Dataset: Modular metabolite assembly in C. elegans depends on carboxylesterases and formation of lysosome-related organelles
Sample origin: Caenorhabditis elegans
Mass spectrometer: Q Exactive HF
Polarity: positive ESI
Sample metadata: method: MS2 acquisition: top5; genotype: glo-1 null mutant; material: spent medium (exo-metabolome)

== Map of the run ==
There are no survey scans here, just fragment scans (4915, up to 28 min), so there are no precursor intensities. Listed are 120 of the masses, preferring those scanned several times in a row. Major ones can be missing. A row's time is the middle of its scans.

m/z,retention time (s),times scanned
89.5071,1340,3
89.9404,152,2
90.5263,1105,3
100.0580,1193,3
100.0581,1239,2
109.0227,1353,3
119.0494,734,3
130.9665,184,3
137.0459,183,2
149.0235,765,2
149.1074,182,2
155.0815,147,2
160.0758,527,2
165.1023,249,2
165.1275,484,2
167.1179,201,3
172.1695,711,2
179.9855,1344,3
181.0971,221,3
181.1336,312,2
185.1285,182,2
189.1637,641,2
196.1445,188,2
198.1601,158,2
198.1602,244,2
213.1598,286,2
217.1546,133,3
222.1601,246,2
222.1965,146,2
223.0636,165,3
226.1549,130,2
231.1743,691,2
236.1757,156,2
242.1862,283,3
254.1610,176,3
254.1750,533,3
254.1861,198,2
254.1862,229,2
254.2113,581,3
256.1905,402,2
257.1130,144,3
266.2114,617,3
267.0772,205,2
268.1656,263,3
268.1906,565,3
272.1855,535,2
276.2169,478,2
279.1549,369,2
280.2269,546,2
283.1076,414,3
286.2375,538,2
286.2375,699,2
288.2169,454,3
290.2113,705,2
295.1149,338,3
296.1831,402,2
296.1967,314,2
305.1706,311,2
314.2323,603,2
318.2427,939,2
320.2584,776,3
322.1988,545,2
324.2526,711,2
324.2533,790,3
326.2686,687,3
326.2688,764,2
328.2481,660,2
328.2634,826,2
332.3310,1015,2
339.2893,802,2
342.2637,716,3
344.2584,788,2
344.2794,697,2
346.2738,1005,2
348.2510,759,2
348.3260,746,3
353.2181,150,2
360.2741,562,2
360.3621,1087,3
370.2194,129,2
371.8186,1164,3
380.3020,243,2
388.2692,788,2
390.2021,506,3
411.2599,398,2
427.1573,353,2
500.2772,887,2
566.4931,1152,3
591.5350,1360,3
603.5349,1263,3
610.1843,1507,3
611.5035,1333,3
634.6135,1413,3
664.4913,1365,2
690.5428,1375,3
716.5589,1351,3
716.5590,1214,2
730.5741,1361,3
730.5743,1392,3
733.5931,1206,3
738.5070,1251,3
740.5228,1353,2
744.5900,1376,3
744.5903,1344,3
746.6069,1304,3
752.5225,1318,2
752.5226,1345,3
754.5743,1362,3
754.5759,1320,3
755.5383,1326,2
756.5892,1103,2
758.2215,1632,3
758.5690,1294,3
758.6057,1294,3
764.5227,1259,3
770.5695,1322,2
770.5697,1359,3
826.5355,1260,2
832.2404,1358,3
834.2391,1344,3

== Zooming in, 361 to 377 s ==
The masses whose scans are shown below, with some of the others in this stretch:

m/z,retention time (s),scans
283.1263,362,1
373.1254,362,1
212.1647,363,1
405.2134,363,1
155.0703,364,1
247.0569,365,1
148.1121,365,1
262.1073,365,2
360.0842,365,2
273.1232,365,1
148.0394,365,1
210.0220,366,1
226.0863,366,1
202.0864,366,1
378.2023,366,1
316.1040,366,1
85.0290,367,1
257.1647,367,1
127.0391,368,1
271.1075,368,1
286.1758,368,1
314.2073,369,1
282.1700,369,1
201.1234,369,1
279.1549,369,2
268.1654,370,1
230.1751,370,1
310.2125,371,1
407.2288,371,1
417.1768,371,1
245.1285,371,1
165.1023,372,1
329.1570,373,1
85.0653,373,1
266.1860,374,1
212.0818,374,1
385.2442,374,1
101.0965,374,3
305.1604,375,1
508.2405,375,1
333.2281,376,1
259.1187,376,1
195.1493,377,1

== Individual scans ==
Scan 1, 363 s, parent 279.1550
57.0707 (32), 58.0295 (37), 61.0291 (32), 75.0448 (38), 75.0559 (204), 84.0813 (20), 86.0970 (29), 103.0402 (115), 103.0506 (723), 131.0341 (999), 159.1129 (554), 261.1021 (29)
Tentative composition C11H23N2O6+. Confidence 0.51.
Peaks: 75.0559 C2H7N2O+ | 103.0402 C4H7O3+ (loss of C7H16N2O3) | 103.0506 C3H7N2O2+ (loss of C8H16O4) | 131.0341 C5H7O4+ (loss of C6H16N2O2) | 159.1129 C7H15N2O2+ (loss of C4H8O4)

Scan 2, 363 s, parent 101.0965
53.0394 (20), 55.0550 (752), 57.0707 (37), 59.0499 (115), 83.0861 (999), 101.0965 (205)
C6H13O+; most likely C6H12O as [M+H]+. No structure assigned. Confidence 0.74.
Peaks: 55.0550 C4H7+ (loss of C2H6O) | 59.0499 C3H7O+ (loss of C3H6) | 83.0861 C6H11+ (loss of H2O) | 101.0965 C6H13O+ precursor

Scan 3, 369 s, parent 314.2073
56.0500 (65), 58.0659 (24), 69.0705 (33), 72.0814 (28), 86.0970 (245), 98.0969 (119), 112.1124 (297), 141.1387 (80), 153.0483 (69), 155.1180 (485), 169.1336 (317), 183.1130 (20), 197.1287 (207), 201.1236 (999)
Ion formula C15H28N3O4+; adduct and structure open. Confidence 0.99.
Peaks: 56.0500 C3H6N+ | 86.0970 C5H12N+ | 98.0969 C6H12N+ | 112.1124 C7H14N+ | 141.1387 C8H17N2+ (loss of C7H11NO4) | 155.1180 C8H15N2O+ (loss of C7H13NO3) | 169.1336 C9H17N2O+ (loss of C6H11NO3) | 197.1287 C10H17N2O2+ (loss of C5H11NO2) | 201.1236 C9H17N2O3+ (loss of C6H11NO)

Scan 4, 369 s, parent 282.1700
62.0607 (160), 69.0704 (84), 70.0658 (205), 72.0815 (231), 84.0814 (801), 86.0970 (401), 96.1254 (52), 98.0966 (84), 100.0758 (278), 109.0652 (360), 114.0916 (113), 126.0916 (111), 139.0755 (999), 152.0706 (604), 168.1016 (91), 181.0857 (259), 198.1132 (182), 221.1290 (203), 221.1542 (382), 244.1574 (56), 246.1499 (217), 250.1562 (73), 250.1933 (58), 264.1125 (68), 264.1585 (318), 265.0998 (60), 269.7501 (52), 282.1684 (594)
Mass differences fit 2 H2O to 246.1499. Low-mass fragments fit 126.0916 C7H12NO+, 114.0916 C6H12NO+, 109.0652 C7H9O+, 100.0758 C5H10NO+, 98.0966 C6H12N+, 86.0970 C5H12N+, 84.0814 C5H10N+, 72.0815 C4H10N+, 70.0658 C4H8N+, 69.0704 C5H9+, 62.0607 C2H8NO+. Commonly read as 86.0970 (leucine or isoleucine immonium), 84.0814 (lysine or pipecolate immonium), 70.0658 (proline immonium), though other structures fit.

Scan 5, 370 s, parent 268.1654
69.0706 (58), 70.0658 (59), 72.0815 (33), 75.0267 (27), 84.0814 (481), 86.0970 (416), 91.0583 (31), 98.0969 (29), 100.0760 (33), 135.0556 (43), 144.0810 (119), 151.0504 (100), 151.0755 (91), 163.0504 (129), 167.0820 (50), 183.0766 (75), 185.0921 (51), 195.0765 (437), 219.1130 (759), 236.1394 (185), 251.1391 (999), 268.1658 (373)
Ion formula C13H22N3O3+; adduct and structure open. Confidence 0.98.
Peaks: 69.0706 C5H9+ (loss of C8H13N3O3) | 70.0658 C4H8N+ (loss of C9H14N2O3) | 84.0814 C5H10N+ (loss of C8H12N2O3) | 86.0970 C5H12N+ (loss of C8H10N2O3) | 135.0556 C7H7N2O+ (loss of C6H15NO2) | 144.0810 C10H10N+ | 151.0504 C7H7N2O2+ (loss of C6H15NO) | 151.0755 C9H11O2+ (loss of C4H11N3O) | 167.0820 C8H11N2O2+ (loss of C5H11NO) | 183.0766 C8H11N2O3+ (loss of C5H11N) | 185.0921 C8H13N2O3+ (loss of C5H9N) | 195.0765 C9H11N2O3+ (loss of C4H11N) | 219.1130 C12H15N2O2+ | 236.1394 C12H18N3O2+ (loss of CH4O) | 251.1391 C13H19N2O3+ (loss of NH3) | 268.1658 C13H22N3O3+ precursor

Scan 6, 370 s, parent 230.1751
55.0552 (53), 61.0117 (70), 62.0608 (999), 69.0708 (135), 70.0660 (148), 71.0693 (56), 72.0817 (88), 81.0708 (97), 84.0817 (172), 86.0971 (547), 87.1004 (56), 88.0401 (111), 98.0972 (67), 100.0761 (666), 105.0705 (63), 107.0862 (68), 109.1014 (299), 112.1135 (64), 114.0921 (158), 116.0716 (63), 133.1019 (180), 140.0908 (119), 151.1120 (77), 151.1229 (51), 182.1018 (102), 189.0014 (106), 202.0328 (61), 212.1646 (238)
C12H24NO3+; most likely C12H23NO3 as [M+H]+. No structure assigned. Confidence 0.73.
Peaks: 55.0552 C4H7+ (loss of C8H17NO3) | 62.0608 C2H8NO+ (loss of C10H16O2) | 69.0708 C5H9+ (loss of C7H15NO3) | 70.0660 C4H8N+ (loss of C8H16O3) | 72.0817 C4H10N+ (loss of C8H14O3) | 81.0708 C6H9+ (loss of C6H15NO3) | 84.0817 C5H10N+ (loss of C7H14O3) | 86.0971 C5H12N+ (loss of C7H12O3) | 88.0401 C3H6NO2+ (loss of C9H18O) | 98.0972 C6H12N+ (loss of C6H12O3) | 100.0761 C5H10NO+ (loss of C7H14O2) | 105.0705 C8H9+ | 107.0862 C8H11+ | 109.1014 C8H13+ (loss of C4H11NO3) | 112.1135 C7H14N+ (loss of C5H10O3) | 114.0921 C6H12NO+ (loss of C6H12O2) | 116.0716 C5H10NO2+ (loss of C7H14O) | 133.1019 C10H13+ | 151.1120 C10H15O+ | 212.1646 C12H22NO2+ (loss of H2O)

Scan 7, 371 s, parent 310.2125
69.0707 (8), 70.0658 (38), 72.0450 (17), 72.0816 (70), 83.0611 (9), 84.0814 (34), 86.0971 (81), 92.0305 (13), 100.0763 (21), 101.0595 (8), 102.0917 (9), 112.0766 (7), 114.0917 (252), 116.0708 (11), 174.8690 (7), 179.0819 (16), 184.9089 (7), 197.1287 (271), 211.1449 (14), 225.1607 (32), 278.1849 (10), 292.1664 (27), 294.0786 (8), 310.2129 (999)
C16H28N3O3+; most likely C16H27N3O3 as [M+H]+. No structure assigned. Confidence 0.87.
Peaks: 70.0658 C4H8N+ | 72.0450 C3H6NO+ | 72.0816 C4H10N+ | 84.0814 C5H10N+ | 86.0971 C5H12N+ | 100.0763 C5H10NO+ | 114.0917 C6H12NO+ (loss of C10H16N2O2) | 116.0708 C5H10NO2+ (loss of C11H18N2O) | 179.0819 C9H11N2O2+ (loss of C7H17NO) | 197.1287 C10H17N2O2+ (loss of C6H11NO) | 211.1449 C11H19N2O2+ (loss of C5H9NO) | 225.1607 C12H21N2O2+ (loss of C4H7NO) | 310.2129 C16H28N3O3+ precursor

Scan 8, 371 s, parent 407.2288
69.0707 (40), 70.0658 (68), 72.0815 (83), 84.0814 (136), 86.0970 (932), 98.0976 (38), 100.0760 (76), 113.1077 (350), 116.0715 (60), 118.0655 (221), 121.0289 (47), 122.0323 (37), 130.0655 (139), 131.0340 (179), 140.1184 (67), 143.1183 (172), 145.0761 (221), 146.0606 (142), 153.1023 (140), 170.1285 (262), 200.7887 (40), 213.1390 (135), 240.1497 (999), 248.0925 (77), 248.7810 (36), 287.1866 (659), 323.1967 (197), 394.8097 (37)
Low-mass fragments fit 143.1183 C7H15N2O+, 140.1184 C7H14N3+, 130.0655 C9H8N+, 118.0655 C8H8N+, 116.0715 C5H10NO2+, 113.1077 C6H13N2+, 100.0760 C5H10NO+, 86.0970 C5H12N+, 84.0814 C5H10N+, 72.0815 C4H10N+, 70.0658 C4H8N+. Commonly read as 86.0970 (leucine or isoleucine immonium), though other structures fit.

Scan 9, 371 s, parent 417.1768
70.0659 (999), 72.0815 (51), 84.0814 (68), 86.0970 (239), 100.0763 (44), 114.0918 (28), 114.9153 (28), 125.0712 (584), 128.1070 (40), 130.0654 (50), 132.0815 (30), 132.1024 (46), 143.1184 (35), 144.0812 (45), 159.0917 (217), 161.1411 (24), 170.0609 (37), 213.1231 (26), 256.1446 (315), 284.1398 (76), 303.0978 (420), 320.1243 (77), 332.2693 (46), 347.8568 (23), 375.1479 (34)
Tentatively O=C(O)CC(NC(=O)C(Cc1c[nH]c2ccccc12)NC(=O)C1CCCN1)C(=O)O or a related isomer (C20H24N4O6, [M+H]+). Confidence 0.64.
Peaks: 70.0659 C4H8N+ | 72.0815 C4H10N+ | 84.0814 C5H10N+ | 86.0970 C5H12N+ | 100.0763 C5H10NO+ | 125.0712 C6H9N2O+ | 130.0654 C9H8N+ | 132.1024 C6H14NO2+ | 144.0812 C10H10N+ | 159.0917 C10H11N2+ | 256.1446 C15H18N3O+ (loss of C5H7NO5) | 284.1398 C16H18N3O2+ (loss of C4H7NO4)

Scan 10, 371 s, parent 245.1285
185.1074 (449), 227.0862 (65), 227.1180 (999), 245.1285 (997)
C14H17N2O2+; most likely C14H16N2O2 as [M+H]+. No structure assigned. Confidence 0.99.
Possible structures for C14H16N2O2 [M+H]+ (probability): 0.05 3-[2-(2-phenylethyl)-1H-imidazol-5-yl]propanoic acid, O=C(O)CCc1cnc(CCc2ccccc2)[nH]1 | 0.05 3-(4-benzyl-5-methyl-1H-imidazol-2-yl)propanoic acid, Cc1[nH]c(CCC(=O)O)nc1Cc1ccccc1 | 0.90 none of these
Peaks: 185.1074 C12H13N2+ (loss of C2H4O2) | 227.1180 C14H15N2O+ (loss of H2O) | 245.1285 C14H17N2O2+ precursor

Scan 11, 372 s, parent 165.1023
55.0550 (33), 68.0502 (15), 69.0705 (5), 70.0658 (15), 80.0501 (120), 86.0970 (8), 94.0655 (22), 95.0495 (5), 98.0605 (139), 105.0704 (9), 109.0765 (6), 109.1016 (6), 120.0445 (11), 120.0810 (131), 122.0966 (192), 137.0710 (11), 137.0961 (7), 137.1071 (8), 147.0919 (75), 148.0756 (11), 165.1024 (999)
Ion formula C9H13N2O+; adduct and structure open. Confidence 0.99.
Peaks: 55.0550 C4H7+ (loss of C5H6N2O) | 68.0502 C4H6N+ (loss of C5H7NO) | 70.0658 C4H8N+ (loss of C5H5NO) | 80.0501 C5H6N+ (loss of C4H7NO) | 94.0655 C6H8N+ (loss of C3H5NO) | 98.0605 C5H8NO+ (loss of C4H5N) | 105.0704 C8H9+ (loss of CH4N2O) | 120.0445 C7H6NO+ (loss of C2H7N) | 120.0810 C8H10N+ (loss of CH3NO) | 122.0966 C8H12N+ (loss of HNCO) | 137.0710 C7H9N2O+ (loss of C2H4) | 137.1071 C8H13N2+ (loss of CO) | 147.0919 C9H11N2+ (loss of H2O) | 148.0756 C9H10NO+ (loss of NH3) | 165.1024 C9H13N2O+ precursor

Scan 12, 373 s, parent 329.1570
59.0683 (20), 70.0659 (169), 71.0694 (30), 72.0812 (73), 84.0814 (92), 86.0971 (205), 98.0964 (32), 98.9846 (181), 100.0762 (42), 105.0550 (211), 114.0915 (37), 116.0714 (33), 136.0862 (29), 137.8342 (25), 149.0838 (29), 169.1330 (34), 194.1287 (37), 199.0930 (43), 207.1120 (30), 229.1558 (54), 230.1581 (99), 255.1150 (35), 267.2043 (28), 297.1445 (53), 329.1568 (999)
Tentative composition C12H21N6O5+. This spectrum alone may not be enough to confirm it. Confidence 0.62.
Peaks: 70.0659 C4H8N+ | 72.0812 C4H10N+ | 84.0814 C5H10N+ | 86.0971 C5H12N+ | 98.0964 C6H12N+ | 100.0762 C5H10NO+ | 105.0550 C4H9O3+ | 114.0915 C6H12NO+ | 116.0714 C5H10NO2+ | 149.0838 C9H11NO+• | 207.1120 C9H13N5O+• | 329.1568 C12H21N6O5+ precursor

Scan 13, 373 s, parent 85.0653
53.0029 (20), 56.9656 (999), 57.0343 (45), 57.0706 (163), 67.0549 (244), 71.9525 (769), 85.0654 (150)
Mass differences fit H2O to 67.0549, CO to 57.0706. Low-mass fragments fit 67.0549 C5H7+.

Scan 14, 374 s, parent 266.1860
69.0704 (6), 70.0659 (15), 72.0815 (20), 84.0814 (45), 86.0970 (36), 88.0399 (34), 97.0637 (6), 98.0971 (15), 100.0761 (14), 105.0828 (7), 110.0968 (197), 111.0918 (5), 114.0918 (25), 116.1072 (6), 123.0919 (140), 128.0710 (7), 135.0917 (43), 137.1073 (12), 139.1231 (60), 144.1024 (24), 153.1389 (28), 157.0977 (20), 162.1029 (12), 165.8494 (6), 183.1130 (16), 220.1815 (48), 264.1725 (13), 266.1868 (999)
C14H24N3O2+; most likely C14H23N3O2 as [M+H]+. No structure assigned. Confidence 0.73.
Peaks: 70.0659 C4H8N+ (loss of C10H16N2O2) | 72.0815 C4H10N+ (loss of C10H14N2O2) | 84.0814 C5H10N+ (loss of C9H14N2O2) | 86.0970 C5H12N+ (loss of C9H12N2O2) | 88.0399 C3H6NO2+ (loss of C11H18N2) | 98.0971 C6H12N+ (loss of C8H12N2O2) | 100.0761 C5H10NO+ (loss of C9H14N2O) | 110.0968 C7H12N+ (loss of C7H12N2O2) | 114.0918 C6H12NO+ (loss of C8H12N2O) | 123.0919 C7H11N2+ (loss of C7H13NO2) | 135.0917 C8H11N2+ (loss of C6H13NO2) | 137.1073 C8H13N2+ (loss of C6H11NO2) | 139.1231 C8H15N2+ (loss of C6H9NO2) | 144.1024 C7H14NO2+ (loss of C7H10N2) | 153.1389 C9H17N2+ (loss of C5H7NO2) | 157.0977 C7H13N2O2+ (loss of C7H11N) | 162.1029 C9H12N3+ (loss of C5H12O2) | 183.1130 C9H15N2O2+ (loss of C5H9N) | 220.1815 C13H22N3+ (loss of CH2O2) | 266.1868 C14H24N3O2+ precursor

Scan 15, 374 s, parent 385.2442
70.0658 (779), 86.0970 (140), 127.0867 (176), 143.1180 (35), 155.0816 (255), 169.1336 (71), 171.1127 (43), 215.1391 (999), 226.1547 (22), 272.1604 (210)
C18H33N4O5+; most likely C18H32N4O5 as [M+H]+. No structure assigned. Confidence 0.99.
Possible structures for C18H32N4O5 [M+H]+ (probability): 0.11 CC(C)CC(N)C(=O)NCC(=O)N1CCCC1C(=O)NC(C(=O)O)C(C)C (in silico) | 0.09 CCC(C)C(N)C(=O)NCC(=O)N1CCCC1C(=O)NC(C(=O)O)C(C)C (in silico) | 0.80 none of these
Peaks: 70.0658 C4H8N+ | 86.0970 C5H12N+ | 127.0867 C6H11N2O+ | 155.0816 C7H11N2O2+ | 169.1336 C9H17N2O+ | 171.1127 C8H15N2O2+ | 215.1391 C10H19N2O3+ (loss of C8H14N2O2)

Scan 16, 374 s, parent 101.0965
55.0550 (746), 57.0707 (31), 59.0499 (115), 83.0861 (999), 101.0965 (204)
C6H13O+; most likely C6H12O as [M+H]+. No structure assigned. Confidence 0.74.
Peaks: 55.0550 C4H7+ (loss of C2H6O) | 59.0499 C3H7O+ (loss of C3H6) | 83.0861 C6H11+ (loss of H2O) | 101.0965 C6H13O+ precursor

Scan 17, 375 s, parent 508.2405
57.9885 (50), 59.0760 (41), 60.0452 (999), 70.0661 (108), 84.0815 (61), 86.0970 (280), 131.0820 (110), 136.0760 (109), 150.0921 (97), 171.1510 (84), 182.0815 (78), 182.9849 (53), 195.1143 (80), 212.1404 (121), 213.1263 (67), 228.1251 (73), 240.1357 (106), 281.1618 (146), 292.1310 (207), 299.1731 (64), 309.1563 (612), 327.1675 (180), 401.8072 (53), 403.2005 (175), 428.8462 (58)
Tentative composition C23H34N5O8+. Confidence 0.68.
Peaks: 60.0452 C2H6NO+ | 70.0661 C4H8N+ | 84.0815 C5H10N+ | 86.0970 C5H12N+ | 131.0820 C5H11N2O2+ | 136.0760 C8H10NO+ | 150.0921 C9H12NO+ | 182.0815 C9H12NO3+ | 195.1143 C10H15N2O2+ | 212.1404 C10H18N3O2+ | 228.1251 C12H14N5+ | 240.1357 C11H18N3O3+ | 281.1618 C13H21N4O3+ | 292.1310 C14H18N3O4+ | 299.1731 C13H23N4O4+ | 327.1675 C14H23N4O5+ (loss of C9H11NO3)

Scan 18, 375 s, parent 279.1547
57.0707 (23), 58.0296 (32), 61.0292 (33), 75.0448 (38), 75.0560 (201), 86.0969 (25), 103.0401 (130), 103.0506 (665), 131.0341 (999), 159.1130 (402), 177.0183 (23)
Tentative composition C11H23N2O6+. Confidence 0.51.
Peaks: 75.0560 C2H7N2O+ | 103.0401 C4H7O3+ (loss of C7H16N2O3) | 103.0506 C3H7N2O2+ (loss of C8H16O4) | 131.0341 C5H7O4+ (loss of C6H16N2O2) | 159.1130 C7H15N2O2+ (loss of C4H8O4)

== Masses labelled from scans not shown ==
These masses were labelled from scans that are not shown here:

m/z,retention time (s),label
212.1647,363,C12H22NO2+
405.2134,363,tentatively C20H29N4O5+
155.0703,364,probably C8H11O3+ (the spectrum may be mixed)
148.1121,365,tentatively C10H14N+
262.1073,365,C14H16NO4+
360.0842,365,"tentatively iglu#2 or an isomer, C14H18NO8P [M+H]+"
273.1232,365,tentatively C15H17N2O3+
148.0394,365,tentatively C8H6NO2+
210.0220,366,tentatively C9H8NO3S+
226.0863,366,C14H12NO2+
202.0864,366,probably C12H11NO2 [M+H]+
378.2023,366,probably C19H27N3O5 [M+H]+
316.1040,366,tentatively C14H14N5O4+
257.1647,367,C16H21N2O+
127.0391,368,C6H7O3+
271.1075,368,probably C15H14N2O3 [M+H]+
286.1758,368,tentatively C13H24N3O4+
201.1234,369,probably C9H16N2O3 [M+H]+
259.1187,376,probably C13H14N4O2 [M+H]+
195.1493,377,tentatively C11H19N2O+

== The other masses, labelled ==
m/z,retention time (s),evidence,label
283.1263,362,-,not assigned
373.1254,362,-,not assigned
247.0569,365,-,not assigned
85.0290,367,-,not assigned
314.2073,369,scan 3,C15H28N3O4+
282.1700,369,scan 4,not assigned
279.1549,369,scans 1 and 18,tentatively C11H23N2O6+
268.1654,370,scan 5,C13H22N3O3+
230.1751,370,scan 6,probably C12H23NO3 [M+H]+
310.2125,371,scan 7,probably C16H27N3O3 [M+H]+
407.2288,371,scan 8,not assigned
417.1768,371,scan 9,"tentatively O=C(O)CC(NC(=O)C(Cc1c[nH]c2ccccc12)NC(=O)C1CCCN1)C(=O)O or an isomer, C20H24N4O6 [M+H]+"
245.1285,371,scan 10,probably C14H16N2O2 [M+H]+
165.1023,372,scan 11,C9H13N2O+
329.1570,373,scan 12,tentatively C12H21N6O5+
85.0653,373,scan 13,not assigned
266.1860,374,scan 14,probably C14H23N3O2 [M+H]+
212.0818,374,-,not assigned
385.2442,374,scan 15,probably C18H32N4O5 [M+H]+
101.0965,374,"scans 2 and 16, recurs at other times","probably C6H12O [M+H]+ (perhaps background, or a peak's tail)"
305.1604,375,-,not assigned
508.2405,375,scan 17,tentatively C23H34N5O8+
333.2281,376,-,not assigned